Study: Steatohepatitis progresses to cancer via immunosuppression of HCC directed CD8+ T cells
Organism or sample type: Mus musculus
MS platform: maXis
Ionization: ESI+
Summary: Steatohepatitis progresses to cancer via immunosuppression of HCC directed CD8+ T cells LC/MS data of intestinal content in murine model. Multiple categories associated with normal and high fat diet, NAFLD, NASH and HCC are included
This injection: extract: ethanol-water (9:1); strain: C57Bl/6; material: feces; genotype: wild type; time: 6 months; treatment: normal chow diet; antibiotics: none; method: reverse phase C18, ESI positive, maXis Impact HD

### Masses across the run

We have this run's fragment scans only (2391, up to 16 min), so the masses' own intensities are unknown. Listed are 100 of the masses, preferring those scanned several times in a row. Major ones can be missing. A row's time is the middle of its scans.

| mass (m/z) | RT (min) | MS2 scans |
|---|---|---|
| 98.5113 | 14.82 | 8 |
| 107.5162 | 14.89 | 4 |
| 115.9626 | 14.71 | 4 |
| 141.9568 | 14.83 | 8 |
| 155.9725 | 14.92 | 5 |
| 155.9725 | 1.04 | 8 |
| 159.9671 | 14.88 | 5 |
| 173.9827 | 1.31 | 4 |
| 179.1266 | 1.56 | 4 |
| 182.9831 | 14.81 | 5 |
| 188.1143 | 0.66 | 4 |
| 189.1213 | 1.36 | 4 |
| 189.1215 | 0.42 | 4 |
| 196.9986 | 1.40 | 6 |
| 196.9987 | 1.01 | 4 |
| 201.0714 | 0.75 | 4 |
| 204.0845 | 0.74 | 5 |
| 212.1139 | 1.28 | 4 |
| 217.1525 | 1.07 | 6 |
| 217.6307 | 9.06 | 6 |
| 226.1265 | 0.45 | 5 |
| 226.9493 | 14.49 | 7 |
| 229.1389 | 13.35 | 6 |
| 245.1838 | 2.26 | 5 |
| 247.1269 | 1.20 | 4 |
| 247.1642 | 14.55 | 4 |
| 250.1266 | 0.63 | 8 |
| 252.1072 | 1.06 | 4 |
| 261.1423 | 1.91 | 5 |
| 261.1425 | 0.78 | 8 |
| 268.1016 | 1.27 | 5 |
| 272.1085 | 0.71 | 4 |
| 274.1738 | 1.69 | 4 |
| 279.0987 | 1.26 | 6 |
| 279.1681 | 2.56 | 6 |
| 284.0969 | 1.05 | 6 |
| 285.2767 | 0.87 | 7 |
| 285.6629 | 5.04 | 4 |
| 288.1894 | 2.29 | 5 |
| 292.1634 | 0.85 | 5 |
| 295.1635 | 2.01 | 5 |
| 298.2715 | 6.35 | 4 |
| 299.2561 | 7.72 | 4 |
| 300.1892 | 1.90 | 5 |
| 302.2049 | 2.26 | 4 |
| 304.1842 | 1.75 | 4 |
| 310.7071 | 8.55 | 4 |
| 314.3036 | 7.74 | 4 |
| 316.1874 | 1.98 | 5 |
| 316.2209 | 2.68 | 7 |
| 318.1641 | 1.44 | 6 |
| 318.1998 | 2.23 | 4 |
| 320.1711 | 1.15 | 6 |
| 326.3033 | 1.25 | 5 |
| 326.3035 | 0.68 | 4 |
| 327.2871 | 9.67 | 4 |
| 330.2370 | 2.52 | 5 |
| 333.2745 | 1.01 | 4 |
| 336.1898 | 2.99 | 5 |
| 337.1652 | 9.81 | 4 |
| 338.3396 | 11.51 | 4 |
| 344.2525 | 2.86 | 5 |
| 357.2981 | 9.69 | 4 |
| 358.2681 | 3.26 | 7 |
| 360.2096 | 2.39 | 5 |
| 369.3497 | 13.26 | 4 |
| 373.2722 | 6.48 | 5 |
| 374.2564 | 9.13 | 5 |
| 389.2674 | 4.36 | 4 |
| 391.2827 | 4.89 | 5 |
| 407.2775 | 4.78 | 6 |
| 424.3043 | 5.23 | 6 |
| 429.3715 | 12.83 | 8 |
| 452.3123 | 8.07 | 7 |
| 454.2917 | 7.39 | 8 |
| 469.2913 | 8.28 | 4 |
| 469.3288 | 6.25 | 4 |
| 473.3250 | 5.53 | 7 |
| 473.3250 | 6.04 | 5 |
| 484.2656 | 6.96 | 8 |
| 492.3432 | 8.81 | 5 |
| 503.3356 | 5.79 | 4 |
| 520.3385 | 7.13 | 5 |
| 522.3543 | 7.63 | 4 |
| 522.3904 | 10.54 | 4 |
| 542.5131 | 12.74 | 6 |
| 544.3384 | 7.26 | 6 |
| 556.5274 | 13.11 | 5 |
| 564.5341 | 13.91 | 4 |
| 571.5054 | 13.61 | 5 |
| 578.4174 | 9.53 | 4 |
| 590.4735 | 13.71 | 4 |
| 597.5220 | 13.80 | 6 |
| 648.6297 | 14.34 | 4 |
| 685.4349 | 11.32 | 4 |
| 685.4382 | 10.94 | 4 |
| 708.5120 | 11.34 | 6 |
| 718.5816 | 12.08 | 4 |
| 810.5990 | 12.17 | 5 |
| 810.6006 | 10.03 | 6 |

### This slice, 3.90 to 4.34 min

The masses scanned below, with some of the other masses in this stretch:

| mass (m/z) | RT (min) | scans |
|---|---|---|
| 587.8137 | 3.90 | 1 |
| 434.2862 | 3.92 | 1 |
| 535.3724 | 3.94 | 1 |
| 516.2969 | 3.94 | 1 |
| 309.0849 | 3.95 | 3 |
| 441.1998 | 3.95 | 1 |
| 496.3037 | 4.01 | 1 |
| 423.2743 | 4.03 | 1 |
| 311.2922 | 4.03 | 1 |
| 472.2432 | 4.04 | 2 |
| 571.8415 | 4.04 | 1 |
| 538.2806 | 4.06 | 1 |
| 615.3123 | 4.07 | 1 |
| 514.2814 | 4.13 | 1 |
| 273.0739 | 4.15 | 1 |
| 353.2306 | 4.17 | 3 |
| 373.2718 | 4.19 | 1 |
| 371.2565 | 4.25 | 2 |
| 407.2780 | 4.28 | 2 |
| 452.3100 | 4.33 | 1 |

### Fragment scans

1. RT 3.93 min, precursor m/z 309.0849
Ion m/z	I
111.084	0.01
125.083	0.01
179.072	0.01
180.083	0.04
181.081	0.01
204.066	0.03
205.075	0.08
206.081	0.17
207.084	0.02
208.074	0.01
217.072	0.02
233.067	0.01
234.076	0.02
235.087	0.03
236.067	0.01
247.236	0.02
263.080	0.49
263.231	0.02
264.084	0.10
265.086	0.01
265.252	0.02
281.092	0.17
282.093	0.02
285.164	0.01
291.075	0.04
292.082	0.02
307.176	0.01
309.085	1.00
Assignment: [M+H]+ of C17H12N2O4, probably Flazin, O=C(O)c1cc2c([nH]c3ccccc32)c(-c2ccc(CO)o2)n1. (p = 0.79).
Peaks: m/z 309.085 C17H13N2O4+ (precursor); m/z 291.075 C17H11N2O3+ loss of H2O; m/z 281.092 C16H13N2O3+ loss of CO; m/z 263.080 C16H11N2O2+ loss of CH2O2; m/z 235.087 C15H11N2O+ loss of C2H2O3; m/z 205.075 C14H9N2+
Candidates for C17H12N2O4 [M+H]+, with the chance of each: Flazin, O=C(O)c1cc2c([nH]c3ccccc32)c(-c2ccc(CO)o2)n1: 0.79; not listed: 0.21

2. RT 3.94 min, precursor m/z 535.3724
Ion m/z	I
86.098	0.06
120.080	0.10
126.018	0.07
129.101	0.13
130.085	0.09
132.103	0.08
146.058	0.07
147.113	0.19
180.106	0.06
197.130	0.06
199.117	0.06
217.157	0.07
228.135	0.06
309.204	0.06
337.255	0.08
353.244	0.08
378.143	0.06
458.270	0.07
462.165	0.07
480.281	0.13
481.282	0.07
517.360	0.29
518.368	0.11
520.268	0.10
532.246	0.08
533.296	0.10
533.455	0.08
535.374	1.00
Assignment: Neutral losses: H2O to 517.360. Candidate ion formulas, none certain: C30H51N2O6+, score 0.29. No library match.

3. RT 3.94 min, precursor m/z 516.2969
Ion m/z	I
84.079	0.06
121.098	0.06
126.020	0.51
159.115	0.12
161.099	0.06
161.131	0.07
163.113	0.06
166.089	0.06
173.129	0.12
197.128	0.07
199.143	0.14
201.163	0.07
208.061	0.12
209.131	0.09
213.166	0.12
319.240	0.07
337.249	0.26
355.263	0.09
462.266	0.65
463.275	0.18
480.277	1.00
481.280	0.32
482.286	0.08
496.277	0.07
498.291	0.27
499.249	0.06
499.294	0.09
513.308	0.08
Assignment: Tentatively taurohyocholic acid, CC(CCC(=O)NCCS(=O)(=O)O)C1CCC2C3C(O)C(O)C4CC(O)CCC4(C)C3CCC12C (C26H45NO7S, [M+H]+). (p = 0.54). Likely class: Steroids and steroid derivatives.
Peaks: m/z 480.277 C26H42NO5S+ loss of 2 H2O; m/z 462.266 C26H40NO4S+ loss of 3 H2O; m/z 337.249 C24H33O+; m/z 213.166 C13H25S+; m/z 209.131 C16H17+; m/z 201.163 C15H21+; m/z 166.089 C6H16NO2S+; m/z 163.113 C8H19OS+; m/z 161.131 C12H17+; m/z 161.099 C8H17OS+; m/z 159.115 C12H15+; m/z 126.020 C2H8NO3S+; m/z 121.098 C9H13+; m/z 84.079 C5H10N+
Candidates for C26H45NO7S [M+H]+, with the chance of each: taurohyocholic acid, CC(CCC(=O)NCCS(=O)(=O)O)C1CCC2C3C(O)C(O)C4CC(O)CCC4(C)C3CCC12C: 0.54; CC(CCC(=O)NCCS(=O)(=O)O)C1CCC2C3CC(O)C4CC(O)CCC4(C)C3CC(O)C12C: 0.07; CC(CCC(=O)NCCS(=O)(=O)O)C1CCC2C3(O)CCC4CC(O)CCC4(C)C3CC(O)C12C: 0.05; not listed: 0.34

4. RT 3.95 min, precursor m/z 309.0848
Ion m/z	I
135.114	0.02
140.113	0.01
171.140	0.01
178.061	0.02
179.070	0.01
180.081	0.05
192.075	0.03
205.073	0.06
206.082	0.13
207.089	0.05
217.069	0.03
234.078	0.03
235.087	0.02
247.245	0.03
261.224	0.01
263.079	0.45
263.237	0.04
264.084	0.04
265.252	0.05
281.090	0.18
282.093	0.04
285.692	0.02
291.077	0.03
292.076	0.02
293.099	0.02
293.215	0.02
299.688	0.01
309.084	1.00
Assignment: [M+H]+ of C17H12N2O4, probably Flazin, O=C(O)c1cc2c([nH]c3ccccc32)c(-c2ccc(CO)o2)n1. (p = 0.78). Likely class: Harmala alkaloids.
Peaks: m/z 309.084 C17H13N2O4+ (precursor); m/z 291.077 C17H11N2O3+ loss of H2O; m/z 281.090 C16H13N2O3+ loss of CO; m/z 263.079 C16H11N2O2+ loss of CH2O2; m/z 235.087 C15H11N2O+ loss of C2H2O3; m/z 207.089 C14H11N2+; m/z 205.073 C14H9N2+; m/z 180.081 C13H10N+
Candidates for C17H12N2O4 [M+H]+, with the chance of each: Flazin, O=C(O)c1cc2c([nH]c3ccccc32)c(-c2ccc(CO)o2)n1: 0.78; not listed: 0.22

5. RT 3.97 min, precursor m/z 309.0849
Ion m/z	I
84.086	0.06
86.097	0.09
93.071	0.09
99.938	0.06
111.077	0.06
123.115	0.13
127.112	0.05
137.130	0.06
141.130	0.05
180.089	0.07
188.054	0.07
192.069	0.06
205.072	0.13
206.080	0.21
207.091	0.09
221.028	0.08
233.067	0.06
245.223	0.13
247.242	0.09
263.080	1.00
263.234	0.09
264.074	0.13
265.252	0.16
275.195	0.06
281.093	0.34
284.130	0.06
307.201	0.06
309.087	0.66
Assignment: Ion formula C17H13N2O4+; adduct and structure open. A better scan would help confirm this.

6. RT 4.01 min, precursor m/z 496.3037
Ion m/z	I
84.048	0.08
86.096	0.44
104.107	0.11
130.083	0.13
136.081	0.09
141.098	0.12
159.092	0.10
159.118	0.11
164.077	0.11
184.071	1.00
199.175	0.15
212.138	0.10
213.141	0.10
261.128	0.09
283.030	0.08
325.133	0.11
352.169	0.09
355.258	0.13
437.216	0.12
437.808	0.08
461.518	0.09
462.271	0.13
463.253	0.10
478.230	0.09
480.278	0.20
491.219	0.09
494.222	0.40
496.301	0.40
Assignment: A weak lead: PC 15:0, C23H46NO8P, [M+H]+. A better scan would help confirm this. (p = 0.68).
Peaks: m/z 496.301 C23H47NO8P+ (precursor); m/z 355.258 C17H40O5P+; m/z 212.138 C8H23NO3P+; m/z 184.071 C5H15NO4P+; m/z 130.083 C6H12NO2+; m/z 104.107 C5H14NO+; m/z 86.096 C5H12N+

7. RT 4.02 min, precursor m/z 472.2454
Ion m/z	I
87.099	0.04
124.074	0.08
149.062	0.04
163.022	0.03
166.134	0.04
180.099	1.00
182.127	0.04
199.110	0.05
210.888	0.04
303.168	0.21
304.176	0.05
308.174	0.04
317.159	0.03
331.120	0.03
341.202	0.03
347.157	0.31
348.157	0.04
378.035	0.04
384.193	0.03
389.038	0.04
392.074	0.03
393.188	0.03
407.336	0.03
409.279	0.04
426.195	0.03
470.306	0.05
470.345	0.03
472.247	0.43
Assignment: Candidate ion formulas, none certain: C23H39NO7P+, score 0.14. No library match.

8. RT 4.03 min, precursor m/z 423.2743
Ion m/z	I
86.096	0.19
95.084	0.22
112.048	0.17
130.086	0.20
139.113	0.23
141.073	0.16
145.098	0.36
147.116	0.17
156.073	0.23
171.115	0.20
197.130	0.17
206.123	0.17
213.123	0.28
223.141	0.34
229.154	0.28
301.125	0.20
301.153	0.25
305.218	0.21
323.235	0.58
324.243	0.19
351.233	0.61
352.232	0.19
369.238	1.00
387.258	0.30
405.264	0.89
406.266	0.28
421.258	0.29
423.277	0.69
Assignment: Neutral losses: H2O to 405.264. Candidate ion formulas, none certain: C25H35N4O2+, score 0.59. The first would be C25H34N4O2 as [M+H]+. Under C25H35N4O2+: peaks explained: 405.264 C25H33N4O+, 352.232 C22H30N3O+, 324.243 C21H30N3+, 323.235 C23H31O+, 305.218 C18H29N2O2+, 301.153 C22H21O+, 223.141 C12H19N2O2+, 197.130 C15H17+, 171.115 C13H15+, 147.116 C11H15+, 145.098 C6H13N2O2+, 139.113 C9H15O+, 130.086 C6H12NO2+, 112.048 C4H6N3O+, 95.084 C7H11+, 86.096 C5H12N+. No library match.

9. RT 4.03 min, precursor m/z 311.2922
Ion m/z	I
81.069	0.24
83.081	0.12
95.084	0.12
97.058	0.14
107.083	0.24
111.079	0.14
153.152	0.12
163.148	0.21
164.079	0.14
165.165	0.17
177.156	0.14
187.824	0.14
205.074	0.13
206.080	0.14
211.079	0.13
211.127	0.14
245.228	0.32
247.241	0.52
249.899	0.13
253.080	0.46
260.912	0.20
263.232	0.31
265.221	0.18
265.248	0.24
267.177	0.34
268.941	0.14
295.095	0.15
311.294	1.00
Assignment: A weak lead: FA 18:1 ethyl ester, C20H38O2, [M+H]+.

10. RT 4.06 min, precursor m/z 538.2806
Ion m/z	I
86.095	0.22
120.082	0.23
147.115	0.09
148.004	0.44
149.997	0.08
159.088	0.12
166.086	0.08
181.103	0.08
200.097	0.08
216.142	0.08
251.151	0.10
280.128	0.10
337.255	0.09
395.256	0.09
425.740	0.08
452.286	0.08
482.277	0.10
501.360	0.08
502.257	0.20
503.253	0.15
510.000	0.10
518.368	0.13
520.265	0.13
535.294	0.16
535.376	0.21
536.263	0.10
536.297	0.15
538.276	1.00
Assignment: Ion C26H45NNaO7S+, likely [M+Na]+ of C26H45NO7S; structure open. (p = 0.89). Likely class: Steroids and steroid derivatives. A better scan would help confirm this.
Peaks: m/z 538.276 C26H45NNaO7S+ (precursor); m/z 520.265 C26H43NNaO6S+ loss of H2O; m/z 216.142 C11H22NOS+; m/z 166.086 C9H12NO2+; m/z 149.997 C5H5NNaOS+; m/z 120.082 C5H14NS+; m/z 86.095 C5H12N+
Candidates for C26H45NO7S [M+Na]+, with the chance of each: taurohyocholic acid, CC(CCC(=O)NCCS(=O)(=O)O)C1CCC2C3C(O)C(O)C4CC(O)CCC4(C)C3CCC12C: 0.28; CC(CCC(=O)NCCS(=O)(=O)O)C1CCC2C3C(O)CC4CC(O)CCC4(C)C3C(O)CC12C: 0.03; CC(CCC(=O)NCCS(=O)(=O)O)C1CCC2C3CC(O)C4CC(O)CCC4(C)C3CC(O)C12C: 0.03; not listed: 0.66

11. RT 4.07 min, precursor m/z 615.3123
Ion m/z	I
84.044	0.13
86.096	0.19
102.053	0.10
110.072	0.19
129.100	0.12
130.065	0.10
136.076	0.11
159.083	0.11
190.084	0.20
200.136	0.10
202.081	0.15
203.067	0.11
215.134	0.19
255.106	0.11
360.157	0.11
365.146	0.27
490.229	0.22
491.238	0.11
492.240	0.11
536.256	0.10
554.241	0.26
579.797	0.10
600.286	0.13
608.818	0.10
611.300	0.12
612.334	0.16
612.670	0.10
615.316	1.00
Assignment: Tentatively Urobilinogen, CCC1=C(C)C(Cc2[nH]c(Cc3[nH]c(CC4NC(=O)C(C)=C4CC)c(C)c3CCC(=O)O)c(CCC(=O)O)c2C)NC1=O (C33H44N4O6, [M+Na]+). (p = 0.55). Likely class: Tetrapyrroles and derivatives. A better scan would help confirm this.
Peaks: m/z 615.316 C33H44N4NaO6+ (precursor); m/z 554.241 C32H37NNaO6+ loss of CH7N3; m/z 215.134 C8H20N2NaO3+; m/z 136.076 C8H10NO+; m/z 130.065 C9H8N+; m/z 129.100 C6H13N2O+; m/z 102.053 C4H8NO2+; m/z 86.096 C5H12N+; m/z 84.044 C4H6NO+
Candidates for C33H44N4O6 [M+Na]+, with the chance of each: Urobilinogen, CCC1=C(C)C(Cc2[nH]c(Cc3[nH]c(CC4NC(=O)C(C)=C4CC)c(C)c3CCC(=O)O)c(CCC(=O)O)c2C)NC1=O: 0.55; CCC1=C(C)C(Cc2[nH]c(Cc3[nH]c(CC4NC(=O)C(CC)=C4C)c(C)c3CCC(=O)O)c(CCC(=O)O)c2C)NC1=O: 0.04; not listed: 0.41

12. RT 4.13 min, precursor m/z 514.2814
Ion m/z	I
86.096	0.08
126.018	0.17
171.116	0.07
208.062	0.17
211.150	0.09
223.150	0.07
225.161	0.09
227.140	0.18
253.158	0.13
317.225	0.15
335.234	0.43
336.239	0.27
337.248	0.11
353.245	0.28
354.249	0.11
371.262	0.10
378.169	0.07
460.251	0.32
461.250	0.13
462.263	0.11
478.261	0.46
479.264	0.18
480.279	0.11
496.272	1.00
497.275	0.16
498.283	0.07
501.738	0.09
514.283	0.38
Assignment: Ion C26H44NO7S+, likely [M+H]+ of C26H43NO7S; structure open. (p = 0.82).
Peaks: m/z 514.283 C26H44NO7S+ (precursor); m/z 496.272 C26H42NO6S+ loss of H2O; m/z 478.261 C26H40NO5S+ loss of 2 H2O; m/z 461.250 C23H41O7S+ loss of C3H3N; m/z 460.251 C26H38NO4S+ loss of 3 H2O; m/z 337.248 C24H33O+; m/z 336.239 C16H34NO6+; m/z 227.140 C16H19O+; m/z 225.161 C17H21+; m/z 223.150 C14H23S+; m/z 211.150 C13H23S+; m/z 208.062 C7H14NO4S+; m/z 171.116 C13H15+; m/z 126.018 C5H4NO3+; m/z 86.096 C5H12N+
Candidates for C26H43NO7S [M+H]+, with the chance of each: CC(CCC(=O)NCCS(=O)(=O)O)C1CCC2C3C(=O)C(O)C4CC(O)CCC4(C)C3CCC12C (in silico): 0.11; 7-oxo-taurodeoxycholate, CC(CCC(=O)NCCS(=O)(=O)O)C1CCC2C3C(=O)CC4CC(O)CCC4(C)C3CC(O)C12C: 0.09; not listed: 0.80

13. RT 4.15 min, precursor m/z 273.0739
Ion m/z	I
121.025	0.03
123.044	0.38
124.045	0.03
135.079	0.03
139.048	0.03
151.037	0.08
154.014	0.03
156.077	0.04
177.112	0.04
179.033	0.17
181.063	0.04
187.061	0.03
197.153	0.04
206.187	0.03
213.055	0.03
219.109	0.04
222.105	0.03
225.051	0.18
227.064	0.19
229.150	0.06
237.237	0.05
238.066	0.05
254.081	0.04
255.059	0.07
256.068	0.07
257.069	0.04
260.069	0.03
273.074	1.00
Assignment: Ion C15H13O5+, likely [M+H]+ of C15H12O5; structure open. (p = 0.73).
Peaks: m/z 273.074 C15H13O5+ (precursor); m/z 225.051 C14H9O3+ loss of CH4O2; m/z 213.055 C13H9O3+ loss of C2H4O2; m/z 181.063 C13H9O+ loss of C2H4O4; m/z 179.033 C9H7O4+ loss of C6H6O; m/z 151.037 C8H7O3+; m/z 123.044 C7H7O2+

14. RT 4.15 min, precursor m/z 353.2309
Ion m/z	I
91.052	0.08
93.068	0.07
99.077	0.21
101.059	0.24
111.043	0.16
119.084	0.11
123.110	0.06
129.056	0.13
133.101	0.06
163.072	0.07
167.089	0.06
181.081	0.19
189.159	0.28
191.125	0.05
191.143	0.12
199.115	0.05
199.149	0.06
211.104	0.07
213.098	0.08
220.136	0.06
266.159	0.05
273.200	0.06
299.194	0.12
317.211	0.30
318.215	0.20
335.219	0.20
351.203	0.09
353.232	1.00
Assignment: Ion formula C20H33O5+; adduct and structure open.

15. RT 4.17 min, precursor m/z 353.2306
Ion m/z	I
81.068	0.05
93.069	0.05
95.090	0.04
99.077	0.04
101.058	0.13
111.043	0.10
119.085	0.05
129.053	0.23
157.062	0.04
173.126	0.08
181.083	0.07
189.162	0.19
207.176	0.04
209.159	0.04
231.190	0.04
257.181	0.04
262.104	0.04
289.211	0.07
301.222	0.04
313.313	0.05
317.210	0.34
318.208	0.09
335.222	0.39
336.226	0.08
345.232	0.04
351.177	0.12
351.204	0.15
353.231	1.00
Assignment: Ion formula C20H33O5+; adduct and structure open. (p = 0.99).
Peaks: m/z 353.231 C20H33O5+ (precursor); m/z 335.222 C20H31O4+ loss of H2O; m/z 317.210 C20H29O3+ loss of 2 H2O; m/z 289.211 C19H29O2+ loss of CH2O2 + H2O; m/z 189.162 C14H21+; m/z 181.083 C10H13O3+; m/z 157.062 C11H9O+; m/z 129.053 C6H9O3+; m/z 119.085 C9H11+; m/z 111.043 C6H7O2+; m/z 101.058 C5H9O2+; m/z 93.069 C7H9+; m/z 81.068 C6H9+

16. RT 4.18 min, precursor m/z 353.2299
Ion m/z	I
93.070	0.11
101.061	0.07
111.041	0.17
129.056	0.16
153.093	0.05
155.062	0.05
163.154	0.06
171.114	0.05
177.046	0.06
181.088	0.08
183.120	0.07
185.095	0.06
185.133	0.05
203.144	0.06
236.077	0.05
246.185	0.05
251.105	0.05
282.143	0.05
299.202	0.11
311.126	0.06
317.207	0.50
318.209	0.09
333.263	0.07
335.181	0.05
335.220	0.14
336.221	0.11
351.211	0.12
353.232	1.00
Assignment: Best ion formula, uncertain: C20H33O5+.

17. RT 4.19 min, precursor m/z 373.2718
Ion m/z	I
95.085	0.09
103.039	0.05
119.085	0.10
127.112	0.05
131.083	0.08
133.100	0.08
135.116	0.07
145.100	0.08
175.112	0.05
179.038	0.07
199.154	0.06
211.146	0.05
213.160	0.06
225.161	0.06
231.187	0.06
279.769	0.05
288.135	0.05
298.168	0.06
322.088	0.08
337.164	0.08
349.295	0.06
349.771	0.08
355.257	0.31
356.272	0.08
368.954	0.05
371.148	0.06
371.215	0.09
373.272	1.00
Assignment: Ion formula C24H37O3+; adduct and structure open.

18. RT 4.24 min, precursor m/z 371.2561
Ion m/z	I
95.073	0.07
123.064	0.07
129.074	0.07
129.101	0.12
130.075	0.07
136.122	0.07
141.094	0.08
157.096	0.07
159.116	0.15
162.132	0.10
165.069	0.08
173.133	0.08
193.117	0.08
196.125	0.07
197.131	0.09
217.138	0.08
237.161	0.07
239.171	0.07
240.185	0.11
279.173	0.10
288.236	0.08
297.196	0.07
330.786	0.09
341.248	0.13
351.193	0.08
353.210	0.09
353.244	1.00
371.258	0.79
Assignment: Neutral losses: H2O to 353.244, CH2O to 341.248. No formula scored well. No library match.

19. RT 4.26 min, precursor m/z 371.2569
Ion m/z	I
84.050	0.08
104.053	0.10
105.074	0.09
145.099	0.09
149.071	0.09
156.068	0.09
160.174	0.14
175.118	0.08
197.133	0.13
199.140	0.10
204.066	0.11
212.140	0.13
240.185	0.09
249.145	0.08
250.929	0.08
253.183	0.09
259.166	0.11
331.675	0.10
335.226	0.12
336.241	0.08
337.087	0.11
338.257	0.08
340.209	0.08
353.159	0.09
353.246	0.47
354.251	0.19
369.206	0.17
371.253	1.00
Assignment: Best ion formula, uncertain: C24H35O3+.

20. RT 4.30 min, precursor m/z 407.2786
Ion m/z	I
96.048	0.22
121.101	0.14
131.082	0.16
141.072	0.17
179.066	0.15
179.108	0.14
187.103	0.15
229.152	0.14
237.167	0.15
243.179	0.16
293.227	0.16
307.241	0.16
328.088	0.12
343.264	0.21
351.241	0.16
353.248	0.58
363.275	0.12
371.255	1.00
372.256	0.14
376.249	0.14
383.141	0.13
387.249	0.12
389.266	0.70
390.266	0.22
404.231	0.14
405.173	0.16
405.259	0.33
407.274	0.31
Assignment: Best ion formula, uncertain: C24H39O5+.

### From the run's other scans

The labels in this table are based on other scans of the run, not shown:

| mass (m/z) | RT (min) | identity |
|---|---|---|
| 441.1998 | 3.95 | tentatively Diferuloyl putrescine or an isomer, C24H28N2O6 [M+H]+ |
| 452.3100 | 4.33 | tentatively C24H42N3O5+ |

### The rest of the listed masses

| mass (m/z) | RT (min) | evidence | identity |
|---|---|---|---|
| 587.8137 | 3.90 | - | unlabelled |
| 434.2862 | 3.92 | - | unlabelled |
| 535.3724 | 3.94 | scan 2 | unlabelled |
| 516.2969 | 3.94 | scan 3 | tentatively taurohyocholic acid, C26H45NO7S [M+H]+ |
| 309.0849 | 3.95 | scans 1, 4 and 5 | likely Flazin, C17H12N2O4 [M+H]+ |
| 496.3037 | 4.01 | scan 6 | tentatively PC 15:0, C23H46NO8P [M+H]+ |
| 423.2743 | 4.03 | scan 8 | unlabelled |
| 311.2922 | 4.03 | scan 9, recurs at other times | tentatively FA 18:1 ethyl ester, C20H38O2 [M+H]+ (perhaps background, or a peak's tail) |
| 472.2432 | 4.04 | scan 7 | unlabelled |
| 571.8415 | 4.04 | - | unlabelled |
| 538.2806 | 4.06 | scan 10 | probably C26H45NO7S [M+Na]+ |
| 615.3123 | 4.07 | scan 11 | tentatively Urobilinogen, C33H44N4O6 [M+Na]+ |
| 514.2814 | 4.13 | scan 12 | probably C26H43NO7S [M+H]+ |
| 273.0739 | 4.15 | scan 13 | probably C15H12O5 [M+H]+ |
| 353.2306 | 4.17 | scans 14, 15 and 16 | probably C20H33O5+ |
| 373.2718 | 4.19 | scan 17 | probably C24H37O3+ |
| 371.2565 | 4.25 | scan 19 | tentatively C24H35O3+ |
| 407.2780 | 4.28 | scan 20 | tentatively C24H39O5+ |